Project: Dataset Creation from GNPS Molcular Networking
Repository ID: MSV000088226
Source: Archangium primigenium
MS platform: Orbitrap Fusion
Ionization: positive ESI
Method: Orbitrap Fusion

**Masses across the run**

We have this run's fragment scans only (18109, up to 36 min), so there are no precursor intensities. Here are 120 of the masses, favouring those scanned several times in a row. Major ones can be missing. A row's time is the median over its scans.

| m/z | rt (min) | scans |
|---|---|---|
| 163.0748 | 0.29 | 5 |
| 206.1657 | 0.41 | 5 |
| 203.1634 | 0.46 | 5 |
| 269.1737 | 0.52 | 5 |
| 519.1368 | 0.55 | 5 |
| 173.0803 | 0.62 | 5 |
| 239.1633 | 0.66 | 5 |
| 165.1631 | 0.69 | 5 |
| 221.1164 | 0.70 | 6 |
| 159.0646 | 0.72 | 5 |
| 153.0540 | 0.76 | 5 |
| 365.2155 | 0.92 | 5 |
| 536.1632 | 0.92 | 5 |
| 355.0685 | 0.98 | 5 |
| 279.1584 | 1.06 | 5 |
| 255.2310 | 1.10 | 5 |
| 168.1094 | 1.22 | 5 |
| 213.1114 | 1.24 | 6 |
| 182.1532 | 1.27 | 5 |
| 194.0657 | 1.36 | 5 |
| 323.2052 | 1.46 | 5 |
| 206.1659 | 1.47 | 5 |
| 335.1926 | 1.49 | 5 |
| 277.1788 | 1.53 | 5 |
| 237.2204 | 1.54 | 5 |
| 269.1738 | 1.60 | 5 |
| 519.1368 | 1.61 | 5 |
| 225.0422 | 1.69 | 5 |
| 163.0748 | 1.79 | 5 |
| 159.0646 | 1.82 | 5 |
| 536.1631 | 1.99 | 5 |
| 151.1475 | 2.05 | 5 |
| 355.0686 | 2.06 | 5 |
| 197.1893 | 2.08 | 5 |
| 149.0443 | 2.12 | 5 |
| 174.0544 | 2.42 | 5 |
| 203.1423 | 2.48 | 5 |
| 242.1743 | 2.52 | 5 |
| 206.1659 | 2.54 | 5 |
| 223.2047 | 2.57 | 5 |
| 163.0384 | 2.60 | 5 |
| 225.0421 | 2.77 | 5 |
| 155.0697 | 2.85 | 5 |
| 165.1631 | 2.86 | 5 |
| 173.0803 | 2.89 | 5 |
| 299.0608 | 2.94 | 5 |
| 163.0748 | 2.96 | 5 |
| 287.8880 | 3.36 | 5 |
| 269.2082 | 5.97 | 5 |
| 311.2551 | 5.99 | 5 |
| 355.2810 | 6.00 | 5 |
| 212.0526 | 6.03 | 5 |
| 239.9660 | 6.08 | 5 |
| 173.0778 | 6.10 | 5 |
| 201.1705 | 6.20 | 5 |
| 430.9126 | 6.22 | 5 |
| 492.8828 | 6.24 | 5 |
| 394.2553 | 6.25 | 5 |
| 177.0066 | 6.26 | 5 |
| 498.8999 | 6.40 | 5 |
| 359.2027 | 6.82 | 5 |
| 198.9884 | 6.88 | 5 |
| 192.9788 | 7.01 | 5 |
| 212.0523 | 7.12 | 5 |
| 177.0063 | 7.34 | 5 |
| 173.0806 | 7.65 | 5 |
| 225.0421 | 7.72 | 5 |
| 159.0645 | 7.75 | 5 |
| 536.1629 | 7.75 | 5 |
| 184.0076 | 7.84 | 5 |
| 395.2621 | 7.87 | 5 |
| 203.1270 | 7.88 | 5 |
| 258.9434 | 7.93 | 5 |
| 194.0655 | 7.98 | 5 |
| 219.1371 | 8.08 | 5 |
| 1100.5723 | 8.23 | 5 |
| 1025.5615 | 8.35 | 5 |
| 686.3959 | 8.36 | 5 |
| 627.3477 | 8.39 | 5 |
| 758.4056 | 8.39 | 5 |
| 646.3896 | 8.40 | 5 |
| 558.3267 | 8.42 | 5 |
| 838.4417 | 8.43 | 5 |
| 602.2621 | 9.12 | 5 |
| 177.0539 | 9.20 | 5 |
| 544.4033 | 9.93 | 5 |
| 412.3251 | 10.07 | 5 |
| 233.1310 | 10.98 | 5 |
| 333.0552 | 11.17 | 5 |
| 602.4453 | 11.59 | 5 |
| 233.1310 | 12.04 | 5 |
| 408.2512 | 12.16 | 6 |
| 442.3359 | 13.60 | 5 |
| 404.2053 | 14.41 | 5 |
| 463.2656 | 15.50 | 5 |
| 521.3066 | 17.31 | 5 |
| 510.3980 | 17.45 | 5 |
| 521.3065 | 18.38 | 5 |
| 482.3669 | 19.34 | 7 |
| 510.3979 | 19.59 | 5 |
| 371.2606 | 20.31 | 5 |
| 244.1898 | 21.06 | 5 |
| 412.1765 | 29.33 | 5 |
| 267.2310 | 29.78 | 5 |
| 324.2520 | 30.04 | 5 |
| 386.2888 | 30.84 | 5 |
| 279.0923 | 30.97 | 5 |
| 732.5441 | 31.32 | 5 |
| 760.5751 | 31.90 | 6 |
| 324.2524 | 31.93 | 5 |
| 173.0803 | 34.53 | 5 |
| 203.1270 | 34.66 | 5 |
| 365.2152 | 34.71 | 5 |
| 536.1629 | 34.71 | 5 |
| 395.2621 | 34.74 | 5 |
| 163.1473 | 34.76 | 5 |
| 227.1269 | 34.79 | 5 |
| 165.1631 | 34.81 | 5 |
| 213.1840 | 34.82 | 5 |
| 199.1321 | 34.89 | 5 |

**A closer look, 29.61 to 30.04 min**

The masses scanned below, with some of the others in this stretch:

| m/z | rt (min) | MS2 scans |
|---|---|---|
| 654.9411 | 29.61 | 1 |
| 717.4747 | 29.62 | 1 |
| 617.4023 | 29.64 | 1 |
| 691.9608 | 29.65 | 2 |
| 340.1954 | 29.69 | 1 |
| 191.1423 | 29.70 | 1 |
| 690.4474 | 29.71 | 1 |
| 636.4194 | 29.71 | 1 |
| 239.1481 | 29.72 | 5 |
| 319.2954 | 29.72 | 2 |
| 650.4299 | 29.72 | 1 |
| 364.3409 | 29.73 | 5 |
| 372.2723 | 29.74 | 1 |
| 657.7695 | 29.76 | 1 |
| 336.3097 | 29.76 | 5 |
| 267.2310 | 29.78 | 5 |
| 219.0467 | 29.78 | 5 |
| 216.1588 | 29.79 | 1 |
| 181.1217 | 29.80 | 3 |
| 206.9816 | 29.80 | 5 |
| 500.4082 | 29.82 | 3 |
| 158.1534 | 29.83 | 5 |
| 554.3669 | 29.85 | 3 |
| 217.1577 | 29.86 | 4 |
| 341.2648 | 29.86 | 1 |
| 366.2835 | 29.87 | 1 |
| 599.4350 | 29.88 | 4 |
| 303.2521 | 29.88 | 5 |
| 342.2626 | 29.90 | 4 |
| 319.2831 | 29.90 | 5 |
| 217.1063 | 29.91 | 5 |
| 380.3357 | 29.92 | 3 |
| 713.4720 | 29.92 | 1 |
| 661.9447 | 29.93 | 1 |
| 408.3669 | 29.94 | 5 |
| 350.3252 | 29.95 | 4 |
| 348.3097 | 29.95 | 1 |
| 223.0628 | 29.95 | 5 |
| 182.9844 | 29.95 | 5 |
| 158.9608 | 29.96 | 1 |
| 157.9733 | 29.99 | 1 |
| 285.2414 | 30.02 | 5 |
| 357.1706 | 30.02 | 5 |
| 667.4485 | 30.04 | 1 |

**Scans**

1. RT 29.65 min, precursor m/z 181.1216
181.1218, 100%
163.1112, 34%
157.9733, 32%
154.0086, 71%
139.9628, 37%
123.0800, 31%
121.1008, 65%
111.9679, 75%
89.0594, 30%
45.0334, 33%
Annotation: Ion C11H17O2+, likely [M+H]+ of C11H16O2; structure open.

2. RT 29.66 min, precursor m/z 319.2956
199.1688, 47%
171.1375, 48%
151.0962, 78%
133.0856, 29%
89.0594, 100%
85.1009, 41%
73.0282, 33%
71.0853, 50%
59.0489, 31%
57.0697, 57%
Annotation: Low-mass fragments fit 89.0594 C4H9O2+, 85.1009 C6H13+, 73.0282 C3H5O2+, 71.0853 C5H11+, 59.0489 C3H7O+, 57.0697 C4H9+.

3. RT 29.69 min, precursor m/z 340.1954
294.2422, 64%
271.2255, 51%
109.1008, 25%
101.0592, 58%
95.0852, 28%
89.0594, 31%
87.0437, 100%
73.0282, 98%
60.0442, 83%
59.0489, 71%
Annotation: Ion formula probably C14H30NO8+. This spectrum alone may not be enough to confirm it.
Assigned peaks:
59.0489 C3H7O+
73.0282 C3H5O2+
87.0437 C4H7O2+
89.0594 C4H9O2+
95.0852 C7H11+
101.0592 C5H9O2+
109.1008 C8H13+

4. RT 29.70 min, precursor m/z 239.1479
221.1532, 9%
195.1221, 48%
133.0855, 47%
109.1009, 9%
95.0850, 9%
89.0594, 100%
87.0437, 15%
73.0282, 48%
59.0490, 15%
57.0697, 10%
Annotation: Tentatively pentaethylene glycol, OCCOCCOCCOCCOCCO or a related isomer (C10H22O6, [M+H]+). Class: Organooxygen compounds.
Assigned peaks:
57.0697 C4H9+
59.0490 C3H7O+
73.0282 C3H5O2+
87.0437 C4H7O2+
89.0594 C4H9O2+
95.0850 C7H11+
109.1009 C8H13+
195.1221 C8H19O5+ (C2H4O lost)
Structure candidates for C10H22O6 [M+H]+, most likely first:
pentaethylene glycol, OCCOCCOCCOCCOCCO, p=0.42
not listed, p=0.58

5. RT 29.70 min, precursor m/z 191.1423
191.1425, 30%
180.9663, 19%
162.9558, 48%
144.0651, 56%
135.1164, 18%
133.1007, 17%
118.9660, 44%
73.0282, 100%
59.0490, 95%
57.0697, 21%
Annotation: Ion formula probably C13H19O+. Some main peaks are unassigned, so the spectrum may be mixed.

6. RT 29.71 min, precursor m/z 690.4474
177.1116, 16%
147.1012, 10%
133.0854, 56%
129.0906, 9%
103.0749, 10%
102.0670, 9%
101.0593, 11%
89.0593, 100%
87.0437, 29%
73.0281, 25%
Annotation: Low-mass fragments fit 147.1012 C7H15O3+, 129.0906 C7H13O2+, 103.0749 C5H11O2+, 101.0593 C5H9O2+, 89.0593 C4H9O2+, 87.0437 C4H7O2+, 73.0281 C3H5O2+.

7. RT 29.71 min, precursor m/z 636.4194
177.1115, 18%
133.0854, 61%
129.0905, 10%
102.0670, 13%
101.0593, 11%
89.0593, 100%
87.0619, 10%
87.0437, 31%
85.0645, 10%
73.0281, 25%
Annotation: Ion formula probably C32H63NO9P+. This spectrum alone may not be enough to confirm it.
Assigned peaks:
73.0281 C3H5O2+
85.0645 C5H9O+
87.0437 C4H7O2+
101.0593 C5H9O2+
129.0905 C7H13O2+

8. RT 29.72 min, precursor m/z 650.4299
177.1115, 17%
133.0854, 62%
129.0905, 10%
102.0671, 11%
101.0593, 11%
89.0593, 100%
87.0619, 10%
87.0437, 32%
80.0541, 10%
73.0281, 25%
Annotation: Ion formula probably C29H64NO14+. This spectrum alone may not be enough to confirm it.
Assigned peaks:
73.0281 C3H5O2+
87.0437 C4H7O2+
89.0593 C4H9O2+
101.0593 C5H9O2+
129.0905 C7H13O2+
177.1115 C8H17O4+
Structure candidates for C29H60O14 [M+NH4]+, most likely first:
CCOCCOCCOCCOCCOCCOCCOCCOCCOCCOCCOCCOCCOCCOC, p=0.12
not listed, p=0.88

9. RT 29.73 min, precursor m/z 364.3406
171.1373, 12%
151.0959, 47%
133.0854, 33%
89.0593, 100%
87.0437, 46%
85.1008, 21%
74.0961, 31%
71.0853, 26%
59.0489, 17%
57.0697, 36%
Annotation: Ion formula probably C20H46NO4+.
Assigned peaks:
57.0697 C4H9+
59.0489 C3H7O+
71.0853 C5H11+
85.1008 C6H13+
87.0437 C4H7O2+
151.0959 C6H15O4+
171.1373 C10H19O2+

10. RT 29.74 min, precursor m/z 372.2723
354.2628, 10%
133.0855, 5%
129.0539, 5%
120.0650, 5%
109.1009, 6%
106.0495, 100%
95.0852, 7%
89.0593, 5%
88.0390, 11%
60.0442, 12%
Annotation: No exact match. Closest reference: 3-hydroxyhexadecanoyl serine, CCCCCCCCCCCCCC(O)CC(=O)NC(CO)C(=O)O ([M+H]+ 360.2744), shifted by +12.0000 (+C). Formula C20H37NO5, [M+H]+. Treat the relationship as a lead only.
Assigned peaks:
60.0442 C2H6NO+
88.0390 C3H6NO2+
95.0852 C7H11+
106.0495 C3H8NO3+
109.1009 C8H13+
354.2628 C20H36NO4+ (H2O lost)

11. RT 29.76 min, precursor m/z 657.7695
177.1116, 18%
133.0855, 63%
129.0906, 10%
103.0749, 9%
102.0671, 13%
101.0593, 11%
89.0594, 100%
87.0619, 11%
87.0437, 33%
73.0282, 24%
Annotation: Low-mass fragments fit 129.0906 C7H13O2+, 103.0749 C5H11O2+, 101.0593 C5H9O2+, 89.0594 C4H9O2+, 87.0437 C4H7O2+, 73.0282 C3H5O2+.

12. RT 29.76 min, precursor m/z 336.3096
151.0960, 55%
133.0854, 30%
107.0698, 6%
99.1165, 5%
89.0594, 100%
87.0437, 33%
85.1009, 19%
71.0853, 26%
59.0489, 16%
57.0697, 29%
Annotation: Tentatively Triethylene Glycol Monododecyl Ether, CCCCCCCCCCCCOCCOCCOCCO or a related isomer (C18H38O4, [M+NH4]+).
Assigned peaks:
57.0697 C4H9+
59.0489 C3H7O+
71.0853 C5H11+
85.1009 C6H13+
87.0437 C4H7O2+
99.1165 C7H15+
107.0698 C4H11O3+
151.0960 C6H15O4+

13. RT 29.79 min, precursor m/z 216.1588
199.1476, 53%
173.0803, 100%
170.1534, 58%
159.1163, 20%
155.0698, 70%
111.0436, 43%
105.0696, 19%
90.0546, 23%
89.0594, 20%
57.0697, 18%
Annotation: Ion C11H22NO3+, likely [M+H]+ of C11H21NO3; structure open. Some main peaks are unassigned, so the spectrum may be mixed.

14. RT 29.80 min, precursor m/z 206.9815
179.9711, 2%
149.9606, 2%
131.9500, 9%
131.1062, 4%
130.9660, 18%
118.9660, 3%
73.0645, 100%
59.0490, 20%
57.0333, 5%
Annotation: Unknown.

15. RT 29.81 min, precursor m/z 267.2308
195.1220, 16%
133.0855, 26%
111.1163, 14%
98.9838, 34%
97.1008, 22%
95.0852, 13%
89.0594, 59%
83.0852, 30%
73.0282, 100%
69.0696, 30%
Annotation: Ion C17H31O2+, likely [M+H]+ of C17H30O2; structure open.
Assigned peaks:
69.0696 C5H9+
73.0282 C3H5O2+
83.0852 C6H11+
95.0852 C7H11+
97.1008 C7H13+
111.1163 C8H15+

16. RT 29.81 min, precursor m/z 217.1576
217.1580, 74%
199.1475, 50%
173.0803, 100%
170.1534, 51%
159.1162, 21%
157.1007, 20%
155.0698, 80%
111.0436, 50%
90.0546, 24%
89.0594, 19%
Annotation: Ion formula probably C15H21O+.

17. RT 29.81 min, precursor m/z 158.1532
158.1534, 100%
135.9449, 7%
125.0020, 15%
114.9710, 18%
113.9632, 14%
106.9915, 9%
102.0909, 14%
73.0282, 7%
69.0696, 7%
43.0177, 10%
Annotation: Ion C9H20NO+, likely [M+H]+ of C9H19NO; structure open.

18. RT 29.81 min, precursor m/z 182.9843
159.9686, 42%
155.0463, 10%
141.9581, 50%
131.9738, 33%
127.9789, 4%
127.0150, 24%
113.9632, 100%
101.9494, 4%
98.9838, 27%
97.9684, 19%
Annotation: Probably not a sample metabolite as such: iron adduct ion, FeC5H7N2O2+.

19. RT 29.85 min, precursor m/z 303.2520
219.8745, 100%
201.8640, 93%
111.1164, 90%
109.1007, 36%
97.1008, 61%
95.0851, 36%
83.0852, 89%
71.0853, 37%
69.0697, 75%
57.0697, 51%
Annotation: Ion C17H35O4+, likely [M+H]+ of C17H34O4; structure open.
Assigned peaks:
57.0697 C4H9+
69.0697 C5H9+
71.0853 C5H11+
83.0852 C6H11+
95.0851 C7H11+
97.1008 C7H13+
109.1007 C8H13+
111.1164 C8H15+

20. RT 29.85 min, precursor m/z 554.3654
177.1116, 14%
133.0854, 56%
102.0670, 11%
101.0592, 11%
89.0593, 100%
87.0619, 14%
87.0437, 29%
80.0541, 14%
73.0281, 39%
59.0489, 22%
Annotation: Ion formula probably C30H52NO8+.
Assigned peaks:
59.0489 C3H7O+
73.0281 C3H5O2+
87.0437 C4H7O2+
101.0592 C5H9O2+

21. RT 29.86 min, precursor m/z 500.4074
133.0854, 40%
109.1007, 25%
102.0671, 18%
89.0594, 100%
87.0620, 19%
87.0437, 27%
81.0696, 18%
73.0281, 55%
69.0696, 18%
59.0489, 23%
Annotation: Ion C32H54NO3+, likely [M+NH4]+ of C32H50O3; structure open.
Assigned peaks:
59.0489 C3H7O+
69.0696 C5H9+
73.0281 C3H5O2+
81.0696 C6H9+
87.0437 C4H7O2+
109.1007 C8H13+

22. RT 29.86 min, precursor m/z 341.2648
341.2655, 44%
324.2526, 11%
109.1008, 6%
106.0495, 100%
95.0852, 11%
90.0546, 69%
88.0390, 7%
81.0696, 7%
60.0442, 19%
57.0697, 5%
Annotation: The ion is C18H38NaO4+. Another ion of the same compound would help confirm this. Some main peaks are unassigned, so the spectrum may be mixed.

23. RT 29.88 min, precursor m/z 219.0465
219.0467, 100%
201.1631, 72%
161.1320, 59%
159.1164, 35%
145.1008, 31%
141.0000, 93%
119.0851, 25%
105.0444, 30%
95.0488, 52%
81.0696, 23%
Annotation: Diphenylsulfone, O=S(=O)(c1ccccc1)c1ccccc1; C12H10O2S, [M+H]+. No standard was run.

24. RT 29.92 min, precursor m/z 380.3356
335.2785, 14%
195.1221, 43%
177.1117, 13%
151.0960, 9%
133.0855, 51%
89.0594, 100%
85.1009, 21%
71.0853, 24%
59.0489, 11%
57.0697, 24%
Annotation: [M+NH4]+ of C20H42O5; probably 3,6,9,12-Tetraoxatetracosan-1-ol, CCCCCCCCCCCCOCCOCCOCCOCCO or a near isomer. Class: Organooxygen compounds.
Assigned peaks:
57.0697 C4H9+
59.0489 C3H7O+
71.0853 C5H11+
85.1009 C6H13+
151.0960 C6H15O4+
195.1221 C8H19O5+
335.2785 C18H39O5+ (C2H7N lost)

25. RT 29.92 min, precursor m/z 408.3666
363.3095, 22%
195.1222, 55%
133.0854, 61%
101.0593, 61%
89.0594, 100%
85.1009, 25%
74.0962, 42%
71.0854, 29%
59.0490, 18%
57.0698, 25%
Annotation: The ion is C22H50NO5+.
Assigned peaks:
57.0698 C4H9+
59.0490 C3H7O+
71.0854 C5H11+
85.1009 C6H13+
101.0593 C5H9O2+
195.1222 C8H19O5+
363.3095 C20H43O5+ (C2H7N lost)

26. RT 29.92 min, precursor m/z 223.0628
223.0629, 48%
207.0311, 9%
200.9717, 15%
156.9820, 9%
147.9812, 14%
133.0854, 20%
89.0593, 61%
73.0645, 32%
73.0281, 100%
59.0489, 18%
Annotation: Low-mass fragments fit 89.0593 C4H9O2+, 73.0645 C4H9O+, 73.0281 C3H5O2+, 59.0489 C3H7O+.

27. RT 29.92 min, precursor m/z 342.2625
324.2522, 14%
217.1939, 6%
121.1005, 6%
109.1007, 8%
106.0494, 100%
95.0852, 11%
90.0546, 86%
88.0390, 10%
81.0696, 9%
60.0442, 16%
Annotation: The ion is C19H36NO4+.
Assigned peaks:
60.0442 C2H6NO+
81.0696 C6H9+
88.0390 C3H6NO2+
90.0546 C3H8NO2+
95.0852 C7H11+
106.0494 C3H8NO3+
109.1007 C8H13+
121.1005 C9H13+
217.1939 C16H25+
324.2522 C19H34NO3+ (H2O lost)

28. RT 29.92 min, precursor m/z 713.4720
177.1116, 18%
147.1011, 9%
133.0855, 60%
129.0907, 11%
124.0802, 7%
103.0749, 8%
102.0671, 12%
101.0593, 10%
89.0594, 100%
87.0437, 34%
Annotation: Low-mass fragments fit 147.1011 C7H15O3+, 129.0907 C7H13O2+, 103.0749 C5H11O2+, 101.0593 C5H9O2+, 89.0594 C4H9O2+, 87.0437 C4H7O2+.

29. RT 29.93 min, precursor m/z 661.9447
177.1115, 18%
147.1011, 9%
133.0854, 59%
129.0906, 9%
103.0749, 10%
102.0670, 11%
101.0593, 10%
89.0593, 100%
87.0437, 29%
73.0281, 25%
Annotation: Low-mass fragments fit 147.1011 C7H15O3+, 129.0906 C7H13O2+, 103.0749 C5H11O2+, 101.0593 C5H9O2+, 89.0593 C4H9O2+, 87.0437 C4H7O2+, 73.0281 C3H5O2+.

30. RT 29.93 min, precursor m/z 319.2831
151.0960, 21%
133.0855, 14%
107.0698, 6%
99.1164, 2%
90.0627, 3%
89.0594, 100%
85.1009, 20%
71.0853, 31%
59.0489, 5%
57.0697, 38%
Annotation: Putatively Triethylene Glycol Monododecyl Ether (C18H38O4, [M+H]+): CCCCCCCCCCCCOCCOCCOCCO Chain, branch and double-bond positions are not determined.
Assigned peaks:
57.0697 C4H9+
71.0853 C5H11+
85.1009 C6H13+
99.1164 C7H15+
107.0698 C4H11O3+
151.0960 C6H15O4+

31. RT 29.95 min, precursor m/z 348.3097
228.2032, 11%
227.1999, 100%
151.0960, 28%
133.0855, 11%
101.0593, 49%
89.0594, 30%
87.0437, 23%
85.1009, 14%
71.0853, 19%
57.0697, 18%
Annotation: Ion formula probably C19H42NO4+.
Assigned peaks:
57.0697 C4H9+
71.0853 C5H11+
85.1009 C6H13+
87.0437 C4H7O2+
101.0593 C5H9O2+
151.0960 C6H15O4+
Structure candidates for C19H38O4 [M+NH4]+, most likely first:
2-(2-hydroxyethoxy)ethyl pentadecanoate, CCCCCCCCCCCCCCC(=O)OCCOCCO, p=0.07
2-(2-tridecoxyethoxy)ethyl acetate, CCCCCCCCCCCCCOCCOCCOC(C)=O, p=0.03
not listed, p=0.90

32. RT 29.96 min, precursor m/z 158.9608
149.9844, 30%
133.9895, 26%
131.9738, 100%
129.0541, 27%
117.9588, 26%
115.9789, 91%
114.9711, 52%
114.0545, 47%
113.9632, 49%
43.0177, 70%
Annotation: Probably not a sample metabolite as such: iron adduct ion, FeC3H5NO3+.

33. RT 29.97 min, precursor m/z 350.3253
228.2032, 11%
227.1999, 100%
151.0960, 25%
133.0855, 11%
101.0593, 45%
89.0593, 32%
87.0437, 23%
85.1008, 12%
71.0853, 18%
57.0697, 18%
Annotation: Ion C19H44NO4+, likely [M+NH4]+ of C19H40O4; structure open. Class: Organooxygen compounds.
Assigned peaks:
57.0697 C4H9+
71.0853 C5H11+
85.1008 C6H13+
87.0437 C4H7O2+
101.0593 C5H9O2+
151.0960 C6H15O4+
Structure candidates for C19H40O4 [M+NH4]+, most likely first:
2-[2-(2-tridecoxyethoxy)ethoxy]ethanol, CCCCCCCCCCCCCOCCOCCOCCO, p=0.45
2-[2-[2-(11-methyldodecoxy)ethoxy]ethoxy]ethanol, CC(C)CCCCCCCCCCOCCOCCOCCO, p=0.05
not listed, p=0.50

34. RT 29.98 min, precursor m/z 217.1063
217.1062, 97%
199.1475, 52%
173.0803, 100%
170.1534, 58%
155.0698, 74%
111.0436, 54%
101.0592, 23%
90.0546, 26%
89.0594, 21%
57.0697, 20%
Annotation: Ion formula probably C10H17O5+.
Assigned peaks:
57.0697 C4H9+
89.0594 C4H9O2+
101.0592 C5H9O2+
111.0436 C6H7O2+
155.0698 C8H11O3+ (C2H6O2 lost)
173.0803 C8H13O4+ (C2H4O lost)
217.1062 precursor
Structure candidates for C10H16O5 [M+H]+, most likely first:
Lactone G (AA-DEG), O=C1CCCCC(=O)OCCOCCO1, p=0.10
not listed, p=0.90

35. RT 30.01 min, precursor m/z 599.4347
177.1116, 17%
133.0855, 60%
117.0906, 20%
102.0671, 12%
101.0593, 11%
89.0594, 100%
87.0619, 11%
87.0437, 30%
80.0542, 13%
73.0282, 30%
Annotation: Ion formula probably C30H63O11+.
Assigned peaks:
73.0282 C3H5O2+
87.0437 C4H7O2+
89.0594 C4H9O2+
101.0593 C5H9O2+
117.0906 C6H13O2+
177.1116 C8H17O4+

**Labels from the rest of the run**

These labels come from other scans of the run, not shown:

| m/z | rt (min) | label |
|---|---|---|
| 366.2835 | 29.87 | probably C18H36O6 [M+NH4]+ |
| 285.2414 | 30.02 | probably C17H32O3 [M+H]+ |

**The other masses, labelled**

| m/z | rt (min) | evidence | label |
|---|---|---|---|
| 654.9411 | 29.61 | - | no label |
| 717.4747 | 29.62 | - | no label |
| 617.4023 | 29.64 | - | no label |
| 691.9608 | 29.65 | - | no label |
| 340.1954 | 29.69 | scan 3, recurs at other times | tentatively C14H30NO8+ (perhaps background, or a peak's tail) |
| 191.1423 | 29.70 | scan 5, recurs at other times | tentatively C13H19O+ (the spectrum may be mixed) (perhaps background, or a peak's tail) |
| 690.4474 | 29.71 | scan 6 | no label |
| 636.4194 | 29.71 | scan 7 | tentatively C32H63NO9P+ |
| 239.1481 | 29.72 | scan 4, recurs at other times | tentatively pentaethylene glycol or an isomer, C10H22O6 [M+H]+, usually a lab contaminant (perhaps background, or a peak's tail) |
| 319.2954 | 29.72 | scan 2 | no label |
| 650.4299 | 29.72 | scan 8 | tentatively C29H64NO14+ |
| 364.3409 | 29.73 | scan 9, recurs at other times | tentatively C20H46NO4+ (perhaps background, or a peak's tail) |
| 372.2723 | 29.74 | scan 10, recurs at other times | probably C20H37NO5 [M+H]+ (perhaps background, or a peak's tail) |
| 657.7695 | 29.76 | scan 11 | no label |
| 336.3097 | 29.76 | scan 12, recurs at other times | tentatively Triethylene Glycol Monododecyl Ether or an isomer, C18H38O4 [M+NH4]+, usually a lab contaminant (perhaps background, or a peak's tail) |
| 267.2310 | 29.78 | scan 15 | probably C17H30O2 [M+H]+ |
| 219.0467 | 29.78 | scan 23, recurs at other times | likely Diphenylsulfone, C12H10O2S [M+H]+, usually a lab contaminant (perhaps background, or a peak's tail) |
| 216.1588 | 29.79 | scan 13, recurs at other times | probably C11H21NO3 [M+H]+ (the spectrum may be mixed) (perhaps background, or a peak's tail) |
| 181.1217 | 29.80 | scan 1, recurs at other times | probably C11H16O2 [M+H]+ (perhaps background, or a peak's tail) |
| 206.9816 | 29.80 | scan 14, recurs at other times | no label (perhaps background, or a peak's tail) |
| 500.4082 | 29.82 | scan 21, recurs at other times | probably C32H50O3 [M+NH4]+ (perhaps background, or a peak's tail) |
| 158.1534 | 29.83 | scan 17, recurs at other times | probably C9H19NO [M+H]+ (perhaps background, or a peak's tail) |
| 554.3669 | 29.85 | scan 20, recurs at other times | tentatively C30H52NO8+ (perhaps background, or a peak's tail) |
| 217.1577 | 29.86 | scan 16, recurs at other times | tentatively C15H21O+ (perhaps background, or a peak's tail) |
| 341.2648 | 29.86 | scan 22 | probably C18H38NaO4+ (the spectrum may be mixed) |
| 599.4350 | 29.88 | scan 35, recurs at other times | tentatively C30H63O11+ (perhaps background, or a peak's tail) |
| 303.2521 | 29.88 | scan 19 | probably C17H34O4 [M+H]+ |
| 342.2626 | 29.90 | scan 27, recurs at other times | C19H36NO4+ (perhaps background, or a peak's tail) |
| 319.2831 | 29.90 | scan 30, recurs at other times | putatively Triethylene Glycol Monododecyl Ether or an isomer, C18H38O4 [M+H]+, usually a lab contaminant (perhaps background, or a peak's tail) |
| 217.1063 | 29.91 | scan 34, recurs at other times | tentatively C10H17O5+ (perhaps background, or a peak's tail) |
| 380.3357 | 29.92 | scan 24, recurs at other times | likely 3,6,9,12-Tetraoxatetracosan-1-ol or an isomer, C20H42O5 [M+NH4]+, usually a lab contaminant (perhaps background, or a peak's tail) |
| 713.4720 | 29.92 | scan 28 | no label |
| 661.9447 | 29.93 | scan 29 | no label |
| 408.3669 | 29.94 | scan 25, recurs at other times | C22H50NO5+ (perhaps background, or a peak's tail) |
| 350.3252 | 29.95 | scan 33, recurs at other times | probably C19H40O4 [M+NH4]+ (perhaps background, or a peak's tail) |
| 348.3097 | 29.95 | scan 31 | tentatively C19H42NO4+ |
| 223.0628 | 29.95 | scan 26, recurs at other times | no label (perhaps background, or a peak's tail) |
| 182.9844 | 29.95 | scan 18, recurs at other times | probably an iron adduct ion (perhaps background, or a peak's tail) |
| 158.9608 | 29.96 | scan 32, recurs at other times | probably an iron adduct ion (perhaps background, or a peak's tail) |
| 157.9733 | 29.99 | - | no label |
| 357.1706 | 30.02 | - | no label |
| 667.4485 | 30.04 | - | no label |